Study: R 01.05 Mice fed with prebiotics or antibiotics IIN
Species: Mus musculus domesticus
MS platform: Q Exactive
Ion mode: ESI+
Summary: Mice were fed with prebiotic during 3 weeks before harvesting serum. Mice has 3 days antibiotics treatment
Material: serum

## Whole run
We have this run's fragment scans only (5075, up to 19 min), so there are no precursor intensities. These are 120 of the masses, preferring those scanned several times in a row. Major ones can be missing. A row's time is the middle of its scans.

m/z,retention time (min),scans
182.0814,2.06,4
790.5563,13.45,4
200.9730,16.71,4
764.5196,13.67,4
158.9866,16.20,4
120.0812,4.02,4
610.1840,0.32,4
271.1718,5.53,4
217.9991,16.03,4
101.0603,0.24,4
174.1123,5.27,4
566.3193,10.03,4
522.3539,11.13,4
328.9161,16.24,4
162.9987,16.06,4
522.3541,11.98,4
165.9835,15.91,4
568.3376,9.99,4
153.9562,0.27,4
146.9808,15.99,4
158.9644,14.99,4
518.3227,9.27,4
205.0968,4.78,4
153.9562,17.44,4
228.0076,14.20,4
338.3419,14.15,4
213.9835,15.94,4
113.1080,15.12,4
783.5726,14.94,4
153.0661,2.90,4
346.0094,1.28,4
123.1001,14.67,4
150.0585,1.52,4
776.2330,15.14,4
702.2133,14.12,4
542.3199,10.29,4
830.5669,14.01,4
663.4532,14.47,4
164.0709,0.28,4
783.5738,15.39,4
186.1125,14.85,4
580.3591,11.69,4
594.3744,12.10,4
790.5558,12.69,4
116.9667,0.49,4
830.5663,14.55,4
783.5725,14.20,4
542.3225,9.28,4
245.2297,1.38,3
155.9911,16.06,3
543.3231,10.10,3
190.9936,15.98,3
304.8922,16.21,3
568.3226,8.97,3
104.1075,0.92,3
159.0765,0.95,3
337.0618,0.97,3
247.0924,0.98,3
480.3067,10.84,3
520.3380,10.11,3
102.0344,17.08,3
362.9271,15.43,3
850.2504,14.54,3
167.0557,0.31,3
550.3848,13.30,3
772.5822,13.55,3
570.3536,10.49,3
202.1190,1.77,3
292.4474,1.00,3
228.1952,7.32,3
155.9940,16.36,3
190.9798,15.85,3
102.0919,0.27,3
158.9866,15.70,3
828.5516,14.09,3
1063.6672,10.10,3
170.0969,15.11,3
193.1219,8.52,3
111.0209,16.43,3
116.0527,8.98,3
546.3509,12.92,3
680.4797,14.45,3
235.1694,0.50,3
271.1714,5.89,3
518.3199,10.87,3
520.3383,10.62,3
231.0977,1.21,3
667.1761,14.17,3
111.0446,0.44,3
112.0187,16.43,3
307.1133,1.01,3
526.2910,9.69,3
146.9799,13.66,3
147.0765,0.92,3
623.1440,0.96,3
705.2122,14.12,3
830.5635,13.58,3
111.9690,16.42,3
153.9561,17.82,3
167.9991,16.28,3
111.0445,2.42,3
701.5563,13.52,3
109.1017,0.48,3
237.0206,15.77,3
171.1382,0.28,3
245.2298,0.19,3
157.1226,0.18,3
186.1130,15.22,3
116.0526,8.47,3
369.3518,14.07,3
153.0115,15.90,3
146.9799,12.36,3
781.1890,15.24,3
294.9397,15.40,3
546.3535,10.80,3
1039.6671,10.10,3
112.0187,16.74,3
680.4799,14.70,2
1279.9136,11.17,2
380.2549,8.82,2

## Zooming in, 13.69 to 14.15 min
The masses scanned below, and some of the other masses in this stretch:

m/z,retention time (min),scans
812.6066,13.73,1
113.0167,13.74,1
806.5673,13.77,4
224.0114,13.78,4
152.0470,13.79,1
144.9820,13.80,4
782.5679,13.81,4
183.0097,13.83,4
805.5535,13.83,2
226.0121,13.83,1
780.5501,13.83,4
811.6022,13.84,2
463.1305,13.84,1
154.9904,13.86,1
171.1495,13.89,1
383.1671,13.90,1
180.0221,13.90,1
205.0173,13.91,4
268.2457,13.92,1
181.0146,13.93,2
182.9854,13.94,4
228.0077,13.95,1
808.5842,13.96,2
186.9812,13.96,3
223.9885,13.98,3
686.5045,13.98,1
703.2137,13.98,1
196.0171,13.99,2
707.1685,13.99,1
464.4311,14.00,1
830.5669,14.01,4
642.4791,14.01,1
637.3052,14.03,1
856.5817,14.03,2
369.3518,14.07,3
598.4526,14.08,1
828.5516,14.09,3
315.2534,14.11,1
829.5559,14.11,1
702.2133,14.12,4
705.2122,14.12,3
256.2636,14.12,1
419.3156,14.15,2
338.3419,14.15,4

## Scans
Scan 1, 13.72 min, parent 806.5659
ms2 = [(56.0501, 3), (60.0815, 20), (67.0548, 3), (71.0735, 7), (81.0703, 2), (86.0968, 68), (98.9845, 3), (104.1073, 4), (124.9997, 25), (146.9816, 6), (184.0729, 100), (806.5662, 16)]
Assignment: Probably PC 38:6, C46H80NO8P, as [M+H]+. Confidence 0.81.
Assigned peaks: 60.0815 C3H10N+; 86.0968 C5H12N+; 124.9997 C2H6O4P+; 184.0729 C5H15NO4P+; 806.5662 C46H81NO8P+ precursor

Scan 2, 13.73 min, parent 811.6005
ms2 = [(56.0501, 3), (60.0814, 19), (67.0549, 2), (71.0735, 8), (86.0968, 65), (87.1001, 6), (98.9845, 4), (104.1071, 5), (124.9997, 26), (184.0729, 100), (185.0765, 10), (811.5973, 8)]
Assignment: Probably PC 38:4, C46H84NO8P, as [M+H]+. The selected precursor is its M+1 isotope peak. Confidence 0.71.

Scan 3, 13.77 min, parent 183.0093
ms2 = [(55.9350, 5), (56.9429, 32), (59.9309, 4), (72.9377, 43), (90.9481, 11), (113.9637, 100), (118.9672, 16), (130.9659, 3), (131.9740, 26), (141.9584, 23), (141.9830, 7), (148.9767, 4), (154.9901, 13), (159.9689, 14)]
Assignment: Likely inorganic or metal-containing ion. Confidence 0.80.

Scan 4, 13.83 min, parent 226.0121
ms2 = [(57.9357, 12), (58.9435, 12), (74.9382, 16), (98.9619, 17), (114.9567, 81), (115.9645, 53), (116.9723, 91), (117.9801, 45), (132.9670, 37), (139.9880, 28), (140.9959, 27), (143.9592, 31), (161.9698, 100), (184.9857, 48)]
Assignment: Likely inorganic or metal-containing ion. Confidence 0.80.

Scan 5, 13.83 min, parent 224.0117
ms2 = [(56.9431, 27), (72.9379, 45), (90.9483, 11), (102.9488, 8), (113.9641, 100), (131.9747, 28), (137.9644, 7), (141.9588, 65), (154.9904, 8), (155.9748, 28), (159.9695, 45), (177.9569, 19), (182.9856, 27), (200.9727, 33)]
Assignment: Likely inorganic or metal-containing ion. Confidence 0.80.

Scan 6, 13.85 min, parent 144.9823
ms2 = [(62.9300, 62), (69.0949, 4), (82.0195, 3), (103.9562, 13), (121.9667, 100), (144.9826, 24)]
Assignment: Likely inorganic or metal-containing ion. Confidence 0.80.

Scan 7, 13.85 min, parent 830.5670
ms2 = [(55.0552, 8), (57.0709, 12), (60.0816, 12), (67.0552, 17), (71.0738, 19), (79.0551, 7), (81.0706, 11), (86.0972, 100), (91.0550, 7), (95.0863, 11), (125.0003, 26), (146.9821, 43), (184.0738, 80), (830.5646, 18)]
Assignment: Ion C46H82NNaO8P+, likely [M+Na]+ of C46H82NO8P; structure open. Confidence 0.88.
Assigned peaks: 55.0552 C4H7+; 57.0709 C4H9+; 60.0816 C3H10N+; 67.0552 C5H7+; 79.0551 C6H7+; 81.0706 C6H9+; 86.0972 C5H12N+; 91.0550 C7H7+; 95.0863 C7H11+; 146.9821 C2H5NaO4P+; 830.5646 C46H82NNaO8P+ precursor

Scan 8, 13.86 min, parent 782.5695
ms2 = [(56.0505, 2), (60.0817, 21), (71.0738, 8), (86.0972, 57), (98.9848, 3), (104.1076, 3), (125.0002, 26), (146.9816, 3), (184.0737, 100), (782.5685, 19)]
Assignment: Tentative composition C42H82NNaO8P+. This scan alone may not settle the call. Confidence 0.64.
Assigned peaks: 60.0817 C3H10N+; 86.0972 C5H12N+; 782.5685 C42H82NNaO8P+ precursor

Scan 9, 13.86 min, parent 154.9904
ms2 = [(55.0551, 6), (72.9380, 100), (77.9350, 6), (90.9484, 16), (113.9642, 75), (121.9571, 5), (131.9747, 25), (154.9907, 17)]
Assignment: Likely inorganic or metal-containing ion. Confidence 0.80.

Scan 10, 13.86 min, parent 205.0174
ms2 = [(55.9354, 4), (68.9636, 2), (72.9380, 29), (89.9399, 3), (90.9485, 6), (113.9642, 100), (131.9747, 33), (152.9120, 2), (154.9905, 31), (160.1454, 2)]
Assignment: Likely inorganic or metal-containing ion. Confidence 0.80.

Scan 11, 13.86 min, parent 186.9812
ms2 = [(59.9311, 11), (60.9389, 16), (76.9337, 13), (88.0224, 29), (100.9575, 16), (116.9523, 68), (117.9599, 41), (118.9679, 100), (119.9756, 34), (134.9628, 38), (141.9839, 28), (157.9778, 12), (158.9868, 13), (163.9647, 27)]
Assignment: Likely inorganic or metal-containing ion. Confidence 0.80.

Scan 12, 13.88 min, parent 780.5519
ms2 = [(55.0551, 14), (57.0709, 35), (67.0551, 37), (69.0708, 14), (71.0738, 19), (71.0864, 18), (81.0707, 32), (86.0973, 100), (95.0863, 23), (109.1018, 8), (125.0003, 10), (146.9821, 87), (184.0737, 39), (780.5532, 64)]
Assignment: Probably PC 34:2, C42H80NO8P, as [M+Na]+. This ion alone may not settle the call. Confidence 0.88.
Assigned peaks: 55.0551 C4H7+; 57.0709 C4H9+; 67.0551 C5H7+; 69.0708 C5H9+; 71.0864 C5H11+; 81.0707 C6H9+; 86.0973 C5H12N+; 95.0863 C7H11+; 109.1018 C8H13+; 146.9821 C2H5NaO4P+; 780.5532 C42H80NNaO8P+ precursor

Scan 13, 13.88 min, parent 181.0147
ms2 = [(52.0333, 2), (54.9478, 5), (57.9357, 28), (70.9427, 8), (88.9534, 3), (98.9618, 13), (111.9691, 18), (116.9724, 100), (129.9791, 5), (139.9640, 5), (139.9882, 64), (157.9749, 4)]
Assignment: Likely inorganic or metal-containing ion. Confidence 0.80.

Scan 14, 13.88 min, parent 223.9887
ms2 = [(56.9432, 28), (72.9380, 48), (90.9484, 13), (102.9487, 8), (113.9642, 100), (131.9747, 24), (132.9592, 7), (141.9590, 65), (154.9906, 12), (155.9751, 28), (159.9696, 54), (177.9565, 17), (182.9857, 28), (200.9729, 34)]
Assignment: Likely inorganic or metal-containing ion. Confidence 0.80.

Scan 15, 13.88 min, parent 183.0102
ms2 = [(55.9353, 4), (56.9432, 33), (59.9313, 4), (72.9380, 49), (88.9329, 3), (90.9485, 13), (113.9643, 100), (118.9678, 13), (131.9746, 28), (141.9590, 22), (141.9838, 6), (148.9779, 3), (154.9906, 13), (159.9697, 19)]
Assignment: Likely inorganic or metal-containing ion. Confidence 0.80.

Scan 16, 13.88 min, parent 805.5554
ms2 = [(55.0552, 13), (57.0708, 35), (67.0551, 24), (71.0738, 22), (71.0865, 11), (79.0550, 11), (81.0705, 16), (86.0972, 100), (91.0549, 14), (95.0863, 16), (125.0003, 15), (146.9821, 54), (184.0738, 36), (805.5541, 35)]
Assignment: Low-mass fragments fit 95.0863 C7H11+, 91.0549 C7H7+, 86.0972 C5H12N+, 81.0705 C6H9+, 79.0550 C6H7+, 71.0865 C5H11+, 67.0551 C5H7+, 57.0708 C4H9+, 55.0552 C4H7+.

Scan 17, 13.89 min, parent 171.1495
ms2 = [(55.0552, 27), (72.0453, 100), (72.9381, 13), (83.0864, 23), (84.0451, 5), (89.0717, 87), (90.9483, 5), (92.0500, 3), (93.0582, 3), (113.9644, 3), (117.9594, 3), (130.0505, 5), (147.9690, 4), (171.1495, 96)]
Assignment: Tentatively 3-Cyclohexyl-1,1-dimethylurea, CN(C)C(=O)NC1CCCCC1 (C9H18N2O, [M+H]+). Confidence 0.65.
Chance of each structure for C9H18N2O [M+H]+: 0.65 3-Cyclohexyl-1,1-dimethylurea, CN(C)C(=O)NC1CCCCC1; 0.35 something else
Assigned peaks: 55.0552 C4H7+; 72.0453 C3H6NO+ (loss of C6H13N); 83.0864 C6H11+ (loss of C3H8N2O); 84.0451 C4H6NO+ (loss of C5H13N); 89.0717 C3H9N2O+ (loss of C6H10); 171.1495 C9H19N2O+ precursor

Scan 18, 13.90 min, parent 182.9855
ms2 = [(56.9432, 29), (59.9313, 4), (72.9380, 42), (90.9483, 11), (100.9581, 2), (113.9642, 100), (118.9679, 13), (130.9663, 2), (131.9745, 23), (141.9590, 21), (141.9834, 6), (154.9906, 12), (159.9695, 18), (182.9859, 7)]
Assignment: Likely inorganic or metal-containing ion. Confidence 0.80.

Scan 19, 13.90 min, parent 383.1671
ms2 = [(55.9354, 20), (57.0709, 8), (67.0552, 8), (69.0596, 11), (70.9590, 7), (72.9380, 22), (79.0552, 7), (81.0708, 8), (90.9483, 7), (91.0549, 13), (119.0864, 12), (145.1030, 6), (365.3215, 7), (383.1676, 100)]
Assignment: Low-mass fragments fit 119.0864 C9H11+, 91.0549 C7H7+, 81.0708 C6H9+, 79.0552 C6H7+, 67.0552 C5H7+, 57.0709 C4H9+.

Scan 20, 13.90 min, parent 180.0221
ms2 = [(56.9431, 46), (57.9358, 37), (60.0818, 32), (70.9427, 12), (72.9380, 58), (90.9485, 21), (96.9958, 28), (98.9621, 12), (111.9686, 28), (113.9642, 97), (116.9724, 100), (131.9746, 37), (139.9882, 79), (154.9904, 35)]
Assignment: Likely inorganic or metal-containing ion. Confidence 0.80.

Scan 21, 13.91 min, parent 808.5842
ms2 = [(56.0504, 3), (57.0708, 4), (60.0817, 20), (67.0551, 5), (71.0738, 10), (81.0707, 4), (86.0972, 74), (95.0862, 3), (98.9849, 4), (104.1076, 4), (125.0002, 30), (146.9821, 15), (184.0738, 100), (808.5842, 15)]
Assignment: Tentative composition C44H84NNaO8P+. Confidence 0.52. Class: Glycerophospholipids.
Assigned peaks: 57.0708 C4H9+; 60.0817 C3H10N+; 67.0551 C5H7+; 86.0972 C5H12N+; 146.9821 C2H5NaO4P+; 808.5842 C44H84NNaO8P+ precursor

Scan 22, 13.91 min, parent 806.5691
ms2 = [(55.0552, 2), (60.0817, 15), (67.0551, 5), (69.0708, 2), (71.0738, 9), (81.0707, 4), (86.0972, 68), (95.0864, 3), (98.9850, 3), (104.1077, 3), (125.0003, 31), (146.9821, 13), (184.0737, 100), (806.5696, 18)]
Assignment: Probably PC 38:6, C46H80NO8P, as [M+H]+. Confidence 0.81.
Assigned peaks: 60.0817 C3H10N+; 67.0551 C5H7+; 81.0707 C6H9+; 86.0972 C5H12N+; 125.0003 C2H6O4P+; 184.0737 C5H15NO4P+; 806.5696 C46H81NO8P+ precursor

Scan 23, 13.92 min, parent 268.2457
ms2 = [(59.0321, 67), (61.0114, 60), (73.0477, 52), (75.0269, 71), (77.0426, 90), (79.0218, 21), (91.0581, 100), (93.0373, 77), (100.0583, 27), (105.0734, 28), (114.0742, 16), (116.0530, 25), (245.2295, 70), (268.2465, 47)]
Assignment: No confident match or formula.

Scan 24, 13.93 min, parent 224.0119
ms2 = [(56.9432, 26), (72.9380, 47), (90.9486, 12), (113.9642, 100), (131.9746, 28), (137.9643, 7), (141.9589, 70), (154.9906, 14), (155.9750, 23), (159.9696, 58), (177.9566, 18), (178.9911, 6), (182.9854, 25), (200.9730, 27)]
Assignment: Likely inorganic or metal-containing ion. Confidence 0.80.

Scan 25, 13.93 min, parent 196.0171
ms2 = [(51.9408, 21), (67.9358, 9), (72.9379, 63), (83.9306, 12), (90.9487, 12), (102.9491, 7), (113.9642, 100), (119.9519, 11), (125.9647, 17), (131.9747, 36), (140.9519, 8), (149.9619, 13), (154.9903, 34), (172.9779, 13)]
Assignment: Likely inorganic or metal-containing ion. Confidence 0.80.

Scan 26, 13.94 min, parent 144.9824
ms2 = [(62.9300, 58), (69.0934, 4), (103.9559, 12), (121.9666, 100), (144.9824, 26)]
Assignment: Likely inorganic or metal-containing ion. Confidence 0.80.

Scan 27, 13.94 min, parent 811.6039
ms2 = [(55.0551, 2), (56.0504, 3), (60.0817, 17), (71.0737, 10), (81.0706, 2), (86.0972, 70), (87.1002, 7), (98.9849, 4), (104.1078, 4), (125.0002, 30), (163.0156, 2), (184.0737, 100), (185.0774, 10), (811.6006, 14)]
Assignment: Probably PC 38:4, C46H84NO8P, as [M+H]+. The selected precursor is its M+1 isotope peak. Confidence 0.77.

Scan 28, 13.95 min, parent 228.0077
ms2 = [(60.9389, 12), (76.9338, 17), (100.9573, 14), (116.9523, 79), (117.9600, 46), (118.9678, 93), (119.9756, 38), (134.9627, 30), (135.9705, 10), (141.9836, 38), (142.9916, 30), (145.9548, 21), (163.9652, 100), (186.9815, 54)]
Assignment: Likely inorganic or metal-containing ion. Confidence 0.80.

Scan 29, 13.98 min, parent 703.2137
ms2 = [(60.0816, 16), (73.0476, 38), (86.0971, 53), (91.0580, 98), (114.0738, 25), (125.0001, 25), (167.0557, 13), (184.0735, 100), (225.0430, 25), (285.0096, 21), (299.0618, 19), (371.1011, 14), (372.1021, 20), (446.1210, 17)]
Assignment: Low-mass fragments fit 86.0971 C5H12N+, 60.0816 C3H10N+.

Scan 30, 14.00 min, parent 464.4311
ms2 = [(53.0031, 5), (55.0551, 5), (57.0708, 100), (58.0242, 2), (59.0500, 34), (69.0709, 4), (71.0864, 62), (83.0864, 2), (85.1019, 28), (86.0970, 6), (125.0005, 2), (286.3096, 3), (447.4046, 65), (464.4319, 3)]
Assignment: Ion C26H58NO5+, likely [M+NH4]+ of C26H54O5; structure open. Confidence 0.80.
Chance of each structure for C26H54O5 [M+NH4]+: 0.15 CCCCCCCCCCCCCCOCC(C)OCC(C)OCC(C)OCC(C)O (in silico); 0.85 something else
Assigned peaks: 53.0031 C3HO+; 55.0551 C4H7+; 57.0708 C4H9+; 59.0500 C3H7O+; 71.0864 C5H11+; 85.1019 C6H13+; 447.4046 C26H55O5+ (loss of NH3); 464.4319 C26H58NO5+ precursor

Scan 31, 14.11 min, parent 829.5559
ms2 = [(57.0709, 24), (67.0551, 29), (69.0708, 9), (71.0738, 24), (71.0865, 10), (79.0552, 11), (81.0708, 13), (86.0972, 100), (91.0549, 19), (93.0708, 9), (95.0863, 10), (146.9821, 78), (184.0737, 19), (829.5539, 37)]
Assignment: Low-mass fragments fit 95.0863 C7H11+, 93.0708 C7H9+, 91.0549 C7H7+, 86.0972 C5H12N+, 81.0708 C6H9+, 79.0552 C6H7+, 71.0865 C5H11+, 69.0708 C5H9+, 67.0551 C5H7+, 57.0709 C4H9+.

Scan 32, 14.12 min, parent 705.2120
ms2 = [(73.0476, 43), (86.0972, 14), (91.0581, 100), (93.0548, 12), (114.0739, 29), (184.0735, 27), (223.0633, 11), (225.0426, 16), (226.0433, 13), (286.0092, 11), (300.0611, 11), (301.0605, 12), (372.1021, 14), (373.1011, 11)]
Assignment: Low-mass fragments fit 93.0548 C3H9O3+, 86.0972 C5H12N+.

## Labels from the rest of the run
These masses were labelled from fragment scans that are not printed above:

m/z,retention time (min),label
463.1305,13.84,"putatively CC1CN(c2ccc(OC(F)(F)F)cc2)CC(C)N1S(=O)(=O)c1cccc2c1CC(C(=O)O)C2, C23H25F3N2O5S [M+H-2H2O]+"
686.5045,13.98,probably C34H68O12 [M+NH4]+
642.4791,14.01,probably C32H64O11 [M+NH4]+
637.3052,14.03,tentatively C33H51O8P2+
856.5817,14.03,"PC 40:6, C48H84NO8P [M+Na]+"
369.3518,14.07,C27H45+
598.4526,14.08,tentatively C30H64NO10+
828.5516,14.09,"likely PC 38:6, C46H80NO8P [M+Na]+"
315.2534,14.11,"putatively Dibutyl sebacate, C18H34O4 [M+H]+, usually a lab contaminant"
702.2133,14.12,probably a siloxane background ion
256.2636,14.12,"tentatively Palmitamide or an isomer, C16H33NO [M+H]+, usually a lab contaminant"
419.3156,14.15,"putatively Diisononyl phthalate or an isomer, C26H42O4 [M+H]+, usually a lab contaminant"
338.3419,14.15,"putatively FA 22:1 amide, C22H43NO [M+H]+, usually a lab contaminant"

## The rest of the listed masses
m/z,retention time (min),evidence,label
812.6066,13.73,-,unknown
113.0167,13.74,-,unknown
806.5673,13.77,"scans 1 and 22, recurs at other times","likely PC 38:6, C46H80NO8P [M+H]+ (perhaps background, or a peak's tail)"
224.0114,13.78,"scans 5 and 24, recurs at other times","probably an inorganic or metal-containing ion (perhaps background, or a peak's tail)"
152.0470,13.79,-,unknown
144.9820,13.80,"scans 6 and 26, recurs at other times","probably an inorganic or metal-containing ion (perhaps background, or a peak's tail)"
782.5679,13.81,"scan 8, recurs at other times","tentatively C42H82NNaO8P+ (perhaps background, or a peak's tail)"
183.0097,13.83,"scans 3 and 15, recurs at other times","probably an inorganic or metal-containing ion (perhaps background, or a peak's tail)"
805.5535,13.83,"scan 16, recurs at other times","unknown (perhaps background, or a peak's tail)"
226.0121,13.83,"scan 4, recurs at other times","probably an inorganic or metal-containing ion (perhaps background, or a peak's tail)"
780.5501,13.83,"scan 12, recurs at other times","likely PC 34:2, C42H80NO8P [M+Na]+ (perhaps background, or a peak's tail)"
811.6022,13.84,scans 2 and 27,perhaps an isotope peak of C46H85NO8P+
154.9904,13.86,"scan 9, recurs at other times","probably an inorganic or metal-containing ion (perhaps background, or a peak's tail)"
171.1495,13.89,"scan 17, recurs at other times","tentatively 3-Cyclohexyl-1,1-dimethylurea, C9H18N2O [M+H]+ (perhaps background, or a peak's tail)"
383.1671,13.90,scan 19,unknown
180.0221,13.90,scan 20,probably an inorganic or metal-containing ion
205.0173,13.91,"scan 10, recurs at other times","probably an inorganic or metal-containing ion (perhaps background, or a peak's tail)"
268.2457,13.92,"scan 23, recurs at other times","unknown (perhaps background, or a peak's tail)"
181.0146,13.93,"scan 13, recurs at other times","probably an inorganic or metal-containing ion (perhaps background, or a peak's tail)"
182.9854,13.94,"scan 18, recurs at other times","probably an inorganic or metal-containing ion (perhaps background, or a peak's tail)"
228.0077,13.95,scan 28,probably an inorganic or metal-containing ion
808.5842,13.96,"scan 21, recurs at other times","tentatively C44H84NNaO8P+ (perhaps background, or a peak's tail)"
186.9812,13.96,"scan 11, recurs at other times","probably an inorganic or metal-containing ion (perhaps background, or a peak's tail)"
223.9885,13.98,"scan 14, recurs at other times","probably an inorganic or metal-containing ion (perhaps background, or a peak's tail)"
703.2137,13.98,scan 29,unknown
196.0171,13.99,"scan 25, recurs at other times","probably an inorganic or metal-containing ion (perhaps background, or a peak's tail)"
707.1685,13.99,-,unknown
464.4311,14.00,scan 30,probably C26H54O5 [M+NH4]+
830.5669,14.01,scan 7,probably C46H82NO8P [M+Na]+
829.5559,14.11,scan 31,unknown
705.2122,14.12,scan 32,unknown